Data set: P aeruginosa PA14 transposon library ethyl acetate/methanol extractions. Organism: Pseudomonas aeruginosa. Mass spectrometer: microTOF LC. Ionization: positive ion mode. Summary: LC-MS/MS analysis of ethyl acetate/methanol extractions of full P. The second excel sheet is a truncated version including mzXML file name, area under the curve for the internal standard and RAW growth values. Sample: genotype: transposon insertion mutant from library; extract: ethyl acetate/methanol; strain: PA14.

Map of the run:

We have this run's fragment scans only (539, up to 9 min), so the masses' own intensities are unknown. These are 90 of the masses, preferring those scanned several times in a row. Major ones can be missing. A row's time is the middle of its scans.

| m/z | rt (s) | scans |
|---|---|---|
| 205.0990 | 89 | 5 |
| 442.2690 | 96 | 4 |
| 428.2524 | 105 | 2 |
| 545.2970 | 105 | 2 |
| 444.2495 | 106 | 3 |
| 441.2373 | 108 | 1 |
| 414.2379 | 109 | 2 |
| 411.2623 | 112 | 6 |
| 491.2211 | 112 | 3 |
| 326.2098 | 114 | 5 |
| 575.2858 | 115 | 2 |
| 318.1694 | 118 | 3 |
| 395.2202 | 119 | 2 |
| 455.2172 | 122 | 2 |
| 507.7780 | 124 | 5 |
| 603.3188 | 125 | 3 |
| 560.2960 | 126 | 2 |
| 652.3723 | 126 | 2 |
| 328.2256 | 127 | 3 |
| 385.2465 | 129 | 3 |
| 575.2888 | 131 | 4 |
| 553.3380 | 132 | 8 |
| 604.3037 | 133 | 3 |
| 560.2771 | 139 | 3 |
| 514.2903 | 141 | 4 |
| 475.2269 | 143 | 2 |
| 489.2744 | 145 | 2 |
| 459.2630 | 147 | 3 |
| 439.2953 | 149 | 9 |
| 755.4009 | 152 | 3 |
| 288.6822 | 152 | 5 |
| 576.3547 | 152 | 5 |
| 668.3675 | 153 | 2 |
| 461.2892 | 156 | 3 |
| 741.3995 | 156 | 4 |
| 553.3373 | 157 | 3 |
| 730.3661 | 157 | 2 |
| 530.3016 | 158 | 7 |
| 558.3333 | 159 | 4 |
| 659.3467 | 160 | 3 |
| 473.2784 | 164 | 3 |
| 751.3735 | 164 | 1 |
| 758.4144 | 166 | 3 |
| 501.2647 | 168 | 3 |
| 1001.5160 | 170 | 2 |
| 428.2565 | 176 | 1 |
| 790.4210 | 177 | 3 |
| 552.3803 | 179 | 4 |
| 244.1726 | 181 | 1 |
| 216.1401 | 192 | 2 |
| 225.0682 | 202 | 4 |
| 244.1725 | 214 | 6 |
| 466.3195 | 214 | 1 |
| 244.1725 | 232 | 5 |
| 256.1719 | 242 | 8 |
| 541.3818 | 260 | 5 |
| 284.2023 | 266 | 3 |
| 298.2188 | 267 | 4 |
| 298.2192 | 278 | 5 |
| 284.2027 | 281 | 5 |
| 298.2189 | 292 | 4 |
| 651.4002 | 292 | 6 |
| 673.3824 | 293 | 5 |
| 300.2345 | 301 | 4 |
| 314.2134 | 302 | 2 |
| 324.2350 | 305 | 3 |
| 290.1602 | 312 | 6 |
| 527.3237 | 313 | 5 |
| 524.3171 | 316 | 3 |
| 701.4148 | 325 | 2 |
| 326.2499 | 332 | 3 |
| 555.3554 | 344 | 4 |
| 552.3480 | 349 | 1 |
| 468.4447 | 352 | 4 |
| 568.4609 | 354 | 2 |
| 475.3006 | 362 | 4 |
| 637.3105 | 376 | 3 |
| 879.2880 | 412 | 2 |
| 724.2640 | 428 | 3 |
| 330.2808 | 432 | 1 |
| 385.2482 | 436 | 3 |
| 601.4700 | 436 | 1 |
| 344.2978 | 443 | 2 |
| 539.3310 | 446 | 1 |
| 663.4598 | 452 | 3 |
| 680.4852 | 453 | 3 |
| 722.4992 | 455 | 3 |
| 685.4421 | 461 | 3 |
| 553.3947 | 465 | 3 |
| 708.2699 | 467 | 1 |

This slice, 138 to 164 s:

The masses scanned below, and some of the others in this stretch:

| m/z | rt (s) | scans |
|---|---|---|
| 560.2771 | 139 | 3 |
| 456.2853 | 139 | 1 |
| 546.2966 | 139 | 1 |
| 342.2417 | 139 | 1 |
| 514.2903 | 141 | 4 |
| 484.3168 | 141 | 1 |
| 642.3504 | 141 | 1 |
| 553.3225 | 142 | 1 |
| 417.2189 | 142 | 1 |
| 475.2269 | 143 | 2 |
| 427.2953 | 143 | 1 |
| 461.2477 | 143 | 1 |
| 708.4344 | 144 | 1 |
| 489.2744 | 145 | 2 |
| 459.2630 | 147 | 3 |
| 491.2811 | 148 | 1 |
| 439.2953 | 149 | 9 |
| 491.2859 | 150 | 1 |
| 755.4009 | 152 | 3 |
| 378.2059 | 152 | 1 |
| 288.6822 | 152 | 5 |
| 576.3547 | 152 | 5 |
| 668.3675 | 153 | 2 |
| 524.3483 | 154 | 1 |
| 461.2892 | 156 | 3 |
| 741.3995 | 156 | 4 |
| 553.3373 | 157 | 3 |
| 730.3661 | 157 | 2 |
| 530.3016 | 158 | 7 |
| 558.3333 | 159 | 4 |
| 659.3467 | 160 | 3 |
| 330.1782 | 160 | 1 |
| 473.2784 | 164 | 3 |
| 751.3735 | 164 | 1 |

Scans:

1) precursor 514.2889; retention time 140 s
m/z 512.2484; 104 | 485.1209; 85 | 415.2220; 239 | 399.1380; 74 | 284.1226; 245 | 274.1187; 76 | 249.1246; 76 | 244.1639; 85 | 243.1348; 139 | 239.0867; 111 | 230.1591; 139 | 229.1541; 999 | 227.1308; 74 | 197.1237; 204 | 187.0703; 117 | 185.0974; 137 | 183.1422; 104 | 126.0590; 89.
Likely formula C23H39N5O8 ([M+H]+, ion C23H40N5O8+). A better scan would help confirm this. Confidence 0.89.
Peaks:
- 274.1187: C14H16N3O3+
- 244.1639: C11H22N3O3+
- 243.1348: C11H19N2O4+
- 229.1541: C11H21N2O3+
- 227.1308: C13H15N4+
- 197.1237: C5H17N4O4+
- 187.0703: C7H11N2O4+
- 185.0974: C13H13O+

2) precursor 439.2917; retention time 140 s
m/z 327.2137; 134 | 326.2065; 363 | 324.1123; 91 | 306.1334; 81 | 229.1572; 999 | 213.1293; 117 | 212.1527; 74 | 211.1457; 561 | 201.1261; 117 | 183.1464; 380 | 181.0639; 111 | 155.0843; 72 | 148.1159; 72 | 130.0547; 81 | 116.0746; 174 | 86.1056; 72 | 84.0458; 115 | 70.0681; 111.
Tentative composition C22H39N4O5+. Confidence 0.58.
Peaks:
- 327.2137: C18H31O5+
- 326.2065: C16H28N3O4+
- 213.1293: C15H17O+
- 201.1261: C14H17O+
- 181.0639: C13H9O+
- 155.0843: C12H11+
- 84.0458: C4H6NO+

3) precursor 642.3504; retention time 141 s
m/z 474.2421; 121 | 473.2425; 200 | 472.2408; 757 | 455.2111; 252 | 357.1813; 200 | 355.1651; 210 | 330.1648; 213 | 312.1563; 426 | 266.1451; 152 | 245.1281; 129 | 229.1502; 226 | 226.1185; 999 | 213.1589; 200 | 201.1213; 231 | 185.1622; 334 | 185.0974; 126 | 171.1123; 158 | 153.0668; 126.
Tentative composition C28H48N7O10+. A better scan would help confirm this. Confidence 0.75.
Peaks:
- 474.2421: C21H36N3O9+
- 355.1651: C15H23N4O6+
- 266.1451: C8H20N5O5+
- 245.1281: C14H17N2O2+
- 226.1185: C10H16N3O3+
- 213.1589: C11H21N2O2+
- 171.1123: C8H15N2O2+
- 153.0668: C7H9N2O2+

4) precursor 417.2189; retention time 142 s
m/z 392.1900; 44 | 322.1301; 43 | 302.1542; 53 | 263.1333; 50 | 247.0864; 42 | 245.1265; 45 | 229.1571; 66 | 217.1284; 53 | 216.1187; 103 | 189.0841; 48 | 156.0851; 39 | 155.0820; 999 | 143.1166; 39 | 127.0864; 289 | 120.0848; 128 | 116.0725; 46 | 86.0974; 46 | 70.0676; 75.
Likely formula C21H28N4O5 ([M+H]+, ion C21H29N4O5+). A better scan would help confirm this. Confidence 0.75.
Peaks:
- 263.1333: C9H19N4O5+
- 217.1284: C8H17N4O3+
- 155.0820: C7H11N2O2+
- 127.0864: C6H11N2O+
- 116.0725: C5H10NO2+
- 86.0974: C5H12N+
Ranked candidates for C21H28N4O5 [M+H]+:
- NCC(=O)N1CCCC1C(=O)NC(Cc1ccccc1)C(=O)N1CCCC1C(=O)O (in silico) (10%)
- something else (90%)

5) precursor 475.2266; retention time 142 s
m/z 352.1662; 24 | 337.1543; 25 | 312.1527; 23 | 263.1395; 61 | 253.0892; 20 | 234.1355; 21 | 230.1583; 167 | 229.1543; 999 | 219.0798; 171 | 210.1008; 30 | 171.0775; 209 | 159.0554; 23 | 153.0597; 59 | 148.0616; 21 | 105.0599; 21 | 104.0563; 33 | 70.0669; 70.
Likely formula C20H34N4O7S ([M+H]+, ion C20H35N4O7S+). A better scan would help confirm this. Confidence 0.79.
Peaks:
- 229.1543: C11H21N2O3+
- 171.0775: C7H11N2O3+
- 153.0597: C5H13O3S+
- 70.0669: C4H8N+

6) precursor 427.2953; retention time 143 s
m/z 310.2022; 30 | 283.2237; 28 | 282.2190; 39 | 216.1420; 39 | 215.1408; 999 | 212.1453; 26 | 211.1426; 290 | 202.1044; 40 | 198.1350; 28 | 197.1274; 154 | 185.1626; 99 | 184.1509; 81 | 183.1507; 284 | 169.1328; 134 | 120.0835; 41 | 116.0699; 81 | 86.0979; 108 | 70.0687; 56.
Likely formula C21H38N4O5 ([M+H]+, ion C21H39N4O5+). A better scan would help confirm this. Confidence 0.88.
Peaks:
- 211.1426: C11H19N2O2+
- 197.1274: C10H17N2O2+
- 185.1626: C10H21N2O+
- 183.1507: C10H19N2O+
- 169.1328: C9H17N2O+
- 116.0699: C5H10NO2+
- 86.0979: C5H12N+
Ranked candidates for C21H38N4O5 [M+H]+:
- CC(C)CC(NC(=O)C(N)C(C)C)C(=O)N1CCCC1C(=O)NC(C(=O)O)C(C)C (16%)
- CCC(C)C(NC(=O)C(N)C(C)C)C(=O)N1CCCC1C(=O)NC(C(=O)O)C(C)C (in silico) (7%)
- something else (77%)

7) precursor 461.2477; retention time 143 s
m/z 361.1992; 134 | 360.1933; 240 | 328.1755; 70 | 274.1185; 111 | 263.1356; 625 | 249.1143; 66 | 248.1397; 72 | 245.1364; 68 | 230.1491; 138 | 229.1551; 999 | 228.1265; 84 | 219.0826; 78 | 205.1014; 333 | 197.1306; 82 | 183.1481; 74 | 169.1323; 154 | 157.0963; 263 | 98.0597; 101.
Likely formula C20H36N4O6S ([M+H]+, ion C20H37N4O6S+). A better scan would help confirm this. Confidence 0.79.
Peaks:
- 263.1356: C9H19N4O5+
- 230.1491: C10H20N3O3+
- 229.1551: C11H21N2O3+
- 183.1481: C10H19N2O+
- 169.1323: C9H17N2O+
- 157.0963: C7H13N2O2+
- 98.0597: C5H8NO+
Ranked candidates for C20H36N4O6S [M+H]+:
- CCC(C)C(NC(=O)C1CCCN1C(=O)C(CCSC)NC(=O)C(N)C(C)O)C(=O)O (in silico) (8%)
- CSCCC(NC(=O)C(N)C(C)O)C(=O)N1CCCC1C(=O)NC(CC(C)C)C(=O)O (in silico) (4%)
- something else (88%)

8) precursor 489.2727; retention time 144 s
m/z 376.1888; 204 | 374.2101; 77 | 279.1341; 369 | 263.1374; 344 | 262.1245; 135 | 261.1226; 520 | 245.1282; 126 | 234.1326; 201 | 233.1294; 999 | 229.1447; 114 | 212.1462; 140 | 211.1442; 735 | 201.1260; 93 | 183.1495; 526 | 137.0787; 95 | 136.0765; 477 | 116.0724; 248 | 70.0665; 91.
Likely formula C25H36N4O6 ([M+H]+, ion C25H37N4O6+). A better scan would help confirm this. Confidence 0.77.
Peaks:
- 279.1341: C14H19N2O4+
- 261.1226: C14H17N2O3+
- 245.1282: C14H17N2O2+
- 233.1294: C13H17N2O2+
- 211.1442: C11H19N2O2+
- 183.1495: C10H19N2O+
- 136.0765: C8H10NO+
- 116.0724: C5H10NO2+
- 70.0665: C4H8N+
Ranked candidates for C25H36N4O6 [M+H]+:
- CC(C)CC(N)C(=O)N1CCCC1C(=O)NC(Cc1ccc(O)cc1)C(=O)N1CCCC1C(=O)O (24%)
- CCC(C)C(N)C(=O)N1CCCC1C(=O)NC(Cc1ccc(O)cc1)C(=O)N1CCCC1C(=O)O (in silico) (4%)
- something else (72%)

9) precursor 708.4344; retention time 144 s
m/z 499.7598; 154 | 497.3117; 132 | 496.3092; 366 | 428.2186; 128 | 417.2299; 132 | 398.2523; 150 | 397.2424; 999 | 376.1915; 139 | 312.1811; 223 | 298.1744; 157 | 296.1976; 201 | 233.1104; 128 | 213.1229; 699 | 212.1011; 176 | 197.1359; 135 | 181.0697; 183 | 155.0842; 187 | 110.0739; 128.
Tentative composition C34H58N7O9+. A better scan would help confirm this. Confidence 0.71.
Peaks:
- 233.1104: C9H17N2O5+
- 213.1229: C10H17N2O3+
- 155.0842: C12H11+
Ranked candidates for C34H57N7O9 [M+H]+:
- CC(C)C(NC(=O)C(NC(=O)C1CCCN1C(=O)C(N)C(C)O)C(C)C)C(=O)NC(C(=O)N1CCCC1C(=O)N1CCCC1C(=O)O)C(C)C (24%)
- something else (76%)

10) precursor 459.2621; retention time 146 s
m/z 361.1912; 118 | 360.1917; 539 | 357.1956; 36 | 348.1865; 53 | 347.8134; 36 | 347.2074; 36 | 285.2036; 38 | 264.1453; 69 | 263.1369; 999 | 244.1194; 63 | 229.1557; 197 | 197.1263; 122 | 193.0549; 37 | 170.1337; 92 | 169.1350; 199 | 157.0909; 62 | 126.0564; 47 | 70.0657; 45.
Tentative composition C24H35N4O5+. A better scan would help confirm this. Confidence 0.74.
Peaks:
- 360.1917: C19H26N3O4+
- 244.1194: C11H18NO5+
- 229.1557: C11H21N2O3+
- 169.1350: C9H17N2O+
- 126.0564: C6H8NO2+
- 70.0657: C4H8N+

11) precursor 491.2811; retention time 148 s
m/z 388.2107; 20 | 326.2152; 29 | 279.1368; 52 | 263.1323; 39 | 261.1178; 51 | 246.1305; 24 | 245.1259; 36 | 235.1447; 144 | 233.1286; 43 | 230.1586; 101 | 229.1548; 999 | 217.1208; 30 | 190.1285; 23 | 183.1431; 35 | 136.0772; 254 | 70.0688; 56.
Likely formula C25H38N4O6 ([M+H]+, ion C25H39N4O6+). Confidence 0.84.
Peaks:
- 279.1368: C14H19N2O4+
- 261.1178: C9H17N4O5+
- 235.1447: C13H19N2O2+
- 233.1286: C13H17N2O2+
- 229.1548: C11H21N2O3+
- 136.0772: C8H10NO+
Ranked candidates for C25H38N4O6 [M+H]+:
- tyrosyl-l-valyl-l-prolyl-l-leucine, CC(C)CC(NC(=O)C1CCCN1C(=O)C(NC(=O)C(N)Cc1ccc(O)cc1)C(C)C)C(=O)O (16%)
- CCC(C)C(NC(=O)C1CCCN1C(=O)C(NC(=O)C(N)Cc1ccc(O)cc1)C(C)C)C(=O)O (in silico) (4%)
- something else (80%)

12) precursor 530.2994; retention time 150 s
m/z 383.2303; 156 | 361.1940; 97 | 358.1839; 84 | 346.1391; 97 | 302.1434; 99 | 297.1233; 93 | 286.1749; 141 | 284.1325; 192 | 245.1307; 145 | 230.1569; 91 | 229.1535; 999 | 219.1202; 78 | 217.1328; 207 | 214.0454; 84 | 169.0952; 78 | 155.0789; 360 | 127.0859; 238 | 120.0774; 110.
Tentatively CCC(C)C(NC(=O)C1CCCN1C(=O)CNC(=O)C1CCCN1C(=O)C(N)Cc1ccccc1)C(=O)O or a related isomer (C27H39N5O6, [M+H]+). Confidence 0.52. Likely class: Polypeptides. A better scan would help confirm this.
Peaks:
- 346.1391: C17H20N3O5+
- 302.1434: C11H20N5O5+
- 297.1233: C17H17N2O3+
- 284.1325: C11H18N5O4+
- 229.1535: C11H21N2O3+
- 217.1328: C13H17N2O+
- 214.0454: C7H8N3O5+
- 127.0859: C6H11N2O+
- 120.0774: C3H10N3O2+
Ranked candidates for C27H39N5O6 [M+H]+:
- CCC(C)C(NC(=O)C1CCCN1C(=O)CNC(=O)C1CCCN1C(=O)C(N)Cc1ccccc1)C(=O)O (33%)
- CC(C)CC(NC(=O)C1CCCN1C(=O)CNC(=O)C1CCCN1C(=O)C(N)Cc1ccccc1)C(=O)O (in silico) (7%)
- CCC(C)C(NC(=O)C1CCCN1C(=O)C(Cc1ccccc1)NC(=O)C1CCCN1C(=O)CN)C(=O)O (3%)
- something else (57%)

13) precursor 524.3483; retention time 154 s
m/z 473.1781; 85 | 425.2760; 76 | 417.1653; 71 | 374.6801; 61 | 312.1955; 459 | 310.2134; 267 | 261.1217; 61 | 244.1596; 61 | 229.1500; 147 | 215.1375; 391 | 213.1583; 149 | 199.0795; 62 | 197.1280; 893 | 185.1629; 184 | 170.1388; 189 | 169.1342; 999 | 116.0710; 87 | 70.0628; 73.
Likely formula C26H45N5O6 ([M+H]+, ion C26H46N5O6+). Confidence 0.84. Likely class: Polypeptides. A better scan would help confirm this.
Peaks:
- 425.2760: C21H37N4O5+
- 310.2134: C16H28N3O3+
- 197.1280: C10H17N2O2+
- 169.1342: C9H17N2O+
- 116.0710: C5H10NO2+
Ranked candidates for C26H45N5O6 [M+H]+:
- CC(C)CC(NC(=O)C(N)C(C)C)C(=O)N1CCCC1C(=O)NC(C(=O)N1CCCC1C(=O)O)C(C)C (48%)
- CCC(C)C(NC(=O)C(N)C(C)C)C(=O)N1CCCC1C(=O)NC(C(=O)N1CCCC1C(=O)O)C(C)C (in silico) (3%)
- something else (49%)

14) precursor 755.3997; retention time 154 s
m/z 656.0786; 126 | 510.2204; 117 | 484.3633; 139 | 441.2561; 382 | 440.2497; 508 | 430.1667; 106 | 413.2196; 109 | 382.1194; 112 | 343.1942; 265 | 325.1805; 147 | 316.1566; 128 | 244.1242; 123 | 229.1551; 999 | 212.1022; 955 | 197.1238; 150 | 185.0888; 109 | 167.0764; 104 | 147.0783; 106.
Tentative composition C33H55N8O12+. A better scan would help confirm this. Confidence 0.70.
Peaks:
- 244.1242: C5H18N5O6+
- 229.1551: C11H21N2O3+
- 212.1022: C9H14N3O3+

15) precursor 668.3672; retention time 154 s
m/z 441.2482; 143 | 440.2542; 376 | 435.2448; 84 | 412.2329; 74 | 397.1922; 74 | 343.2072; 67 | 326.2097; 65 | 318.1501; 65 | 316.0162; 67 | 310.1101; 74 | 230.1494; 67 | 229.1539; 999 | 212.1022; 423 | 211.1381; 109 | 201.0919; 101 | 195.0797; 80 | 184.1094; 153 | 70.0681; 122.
Likely formula C30H49N7O10 ([M+H]+, ion C30H50N7O10+). A better scan would help confirm this. Confidence 0.88.
Peaks:
- 230.1494: C10H20N3O3+
- 229.1539: C11H21N2O3+
- 212.1022: C9H14N3O3+
- 195.0797: C14H11O+

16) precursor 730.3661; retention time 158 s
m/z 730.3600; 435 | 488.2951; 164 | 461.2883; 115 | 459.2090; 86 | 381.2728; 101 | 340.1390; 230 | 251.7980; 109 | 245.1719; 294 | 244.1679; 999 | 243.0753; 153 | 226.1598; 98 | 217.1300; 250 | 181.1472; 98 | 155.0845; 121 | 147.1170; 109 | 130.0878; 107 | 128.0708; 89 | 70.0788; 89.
Likely formula C35H51N7O8S ([M+H]+, ion C35H52N7O8S+). Confidence 0.92. Likely class: Polypeptides. A better scan would help confirm this.
Peaks:
- 730.3600: precursor
- 217.1300: C8H17N4O3+
- 155.0845: C12H11+
- 147.1170: C11H15+
- 130.0878: C6H12NO2+
- 128.0708: C6H10NO2+
Ranked candidates for C35H51N7O8S [M+H]+:
- CSCCC(NC(=O)C1CCC(=O)N1)C(=O)N1CCCC1C(=O)NC(Cc1ccccc1)C(=O)N1CCCC1C(=O)NC(CCCCN)C(=O)O (in silico) (20%)
- something else (80%)

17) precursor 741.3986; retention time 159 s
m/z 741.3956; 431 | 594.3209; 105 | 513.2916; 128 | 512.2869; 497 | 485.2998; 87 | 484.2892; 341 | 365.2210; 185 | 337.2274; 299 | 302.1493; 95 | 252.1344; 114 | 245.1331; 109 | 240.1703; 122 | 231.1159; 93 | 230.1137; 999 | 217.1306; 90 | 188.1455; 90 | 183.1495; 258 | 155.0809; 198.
Tentatively CCC(C)C(NC(=O)C1CCCN1C(=O)CNC(=O)C1CCCN1C(=O)C(N)Cc1ccccc1)C(=O)N1CCCC1C(=O)NC(CC(N)=O)C(=O)O or a related isomer (C36H52N8O9, [M+H]+). Confidence 0.63.
Peaks:
- 741.3956: precursor
- 252.1344: C12H18N3O3+
- 240.1703: C12H22N3O2+
- 217.1306: C8H17N4O3+
- 188.1455: C13H18N+
- 183.1495: C10H19N2O+
- 155.0809: C7H11N2O2+

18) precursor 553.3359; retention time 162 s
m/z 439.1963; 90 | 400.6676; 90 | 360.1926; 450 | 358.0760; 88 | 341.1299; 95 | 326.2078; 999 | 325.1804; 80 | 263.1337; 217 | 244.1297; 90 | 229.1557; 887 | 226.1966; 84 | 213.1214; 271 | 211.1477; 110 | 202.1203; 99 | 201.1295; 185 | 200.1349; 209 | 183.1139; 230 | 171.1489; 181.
Tentatively CCC(C)C(NC(=O)C(N)CC(N)=O)C(=O)N1CCCC1C(=O)N1CCCC1C(=O)NC(CC(C)C)C(=O)O or a related isomer (C26H44N6O7, [M+H]+). A better scan would help confirm this. Confidence 0.52.
Peaks:
- 439.1963: C18H27N6O7+
- 325.1804: C10H25N6O6+
- 263.1337: C9H19N4O5+
- 244.1297: C10H18N3O4+
- 229.1557: C11H21N2O3+
- 211.1477: C16H19+
- 201.1295: C14H17O+
- 183.1139: C9H15N2O2+
- 171.1489: C9H19N2O+
Ranked candidates for C26H44N6O7 [M+H]+:
- CCC(C)C(NC(=O)C(N)CC(N)=O)C(=O)N1CCCC1C(=O)N1CCCC1C(=O)NC(CC(C)C)C(=O)O (28%)
- CCC(C)C(NC(=O)C1CCCN1C(=O)C1CCCN1C(=O)C(NC(=O)C(N)CC(N)=O)C(C)CC)C(=O)O (in silico) (8%)
- something else (64%)

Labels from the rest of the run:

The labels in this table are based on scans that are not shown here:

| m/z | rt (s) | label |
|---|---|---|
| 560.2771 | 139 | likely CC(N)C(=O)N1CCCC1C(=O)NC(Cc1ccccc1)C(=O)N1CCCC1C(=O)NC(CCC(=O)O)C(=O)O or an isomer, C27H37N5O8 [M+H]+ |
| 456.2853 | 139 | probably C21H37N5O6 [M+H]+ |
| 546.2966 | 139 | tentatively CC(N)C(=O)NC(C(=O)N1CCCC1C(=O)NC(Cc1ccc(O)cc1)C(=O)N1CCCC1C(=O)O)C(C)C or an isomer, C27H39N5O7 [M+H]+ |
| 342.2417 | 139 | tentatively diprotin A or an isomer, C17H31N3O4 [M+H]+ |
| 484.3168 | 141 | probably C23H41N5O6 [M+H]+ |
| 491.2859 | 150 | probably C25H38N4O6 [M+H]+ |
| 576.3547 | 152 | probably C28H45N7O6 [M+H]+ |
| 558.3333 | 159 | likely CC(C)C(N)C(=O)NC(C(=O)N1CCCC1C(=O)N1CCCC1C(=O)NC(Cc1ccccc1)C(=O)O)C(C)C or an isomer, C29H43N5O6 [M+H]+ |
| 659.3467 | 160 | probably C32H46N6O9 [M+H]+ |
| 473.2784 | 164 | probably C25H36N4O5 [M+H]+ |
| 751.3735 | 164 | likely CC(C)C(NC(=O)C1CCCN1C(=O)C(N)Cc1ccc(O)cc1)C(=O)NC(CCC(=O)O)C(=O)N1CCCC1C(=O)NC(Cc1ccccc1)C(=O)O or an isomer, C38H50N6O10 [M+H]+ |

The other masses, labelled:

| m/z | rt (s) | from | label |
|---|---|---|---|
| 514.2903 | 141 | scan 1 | probably C23H39N5O8 [M+H]+ |
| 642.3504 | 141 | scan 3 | tentatively C28H48N7O10+ |
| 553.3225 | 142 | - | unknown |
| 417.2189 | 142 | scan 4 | probably C21H28N4O5 [M+H]+ |
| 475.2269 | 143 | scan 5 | probably C20H34N4O7S [M+H]+ |
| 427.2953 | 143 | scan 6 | probably C21H38N4O5 [M+H]+ |
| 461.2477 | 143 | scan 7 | probably C20H36N4O6S [M+H]+ |
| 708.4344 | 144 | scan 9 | tentatively C34H58N7O9+ |
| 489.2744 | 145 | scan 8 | probably C25H36N4O6 [M+H]+ |
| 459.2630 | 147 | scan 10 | tentatively C24H35N4O5+ |
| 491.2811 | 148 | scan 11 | probably C25H38N4O6 [M+H]+ |
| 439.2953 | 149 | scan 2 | tentatively C22H39N4O5+ |
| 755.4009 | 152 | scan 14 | tentatively C33H55N8O12+ |
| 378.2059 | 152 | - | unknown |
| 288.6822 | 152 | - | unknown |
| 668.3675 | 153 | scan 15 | probably C30H49N7O10 [M+H]+ |
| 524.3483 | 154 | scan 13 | probably C26H45N5O6 [M+H]+ |
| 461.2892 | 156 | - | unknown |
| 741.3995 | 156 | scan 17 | tentatively CCC(C)C(NC(=O)C1CCCN1C(=O)CNC(=O)C1CCCN1C(=O)C(N)Cc1ccccc1)C(=O)N1CCCC1C(=O)NC(CC(N)=O)C(=O)O or an isomer, C36H52N8O9 [M+H]+ |
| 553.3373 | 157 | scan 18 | tentatively CCC(C)C(NC(=O)C(N)CC(N)=O)C(=O)N1CCCC1C(=O)N1CCCC1C(=O)NC(CC(C)C)C(=O)O or an isomer, C26H44N6O7 [M+H]+ |
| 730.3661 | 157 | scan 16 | probably C35H51N7O8S [M+H]+ |
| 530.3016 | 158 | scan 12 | tentatively CCC(C)C(NC(=O)C1CCCN1C(=O)CNC(=O)C1CCCN1C(=O)C(N)Cc1ccccc1)C(=O)O or an isomer, C27H39N5O6 [M+H]+ |
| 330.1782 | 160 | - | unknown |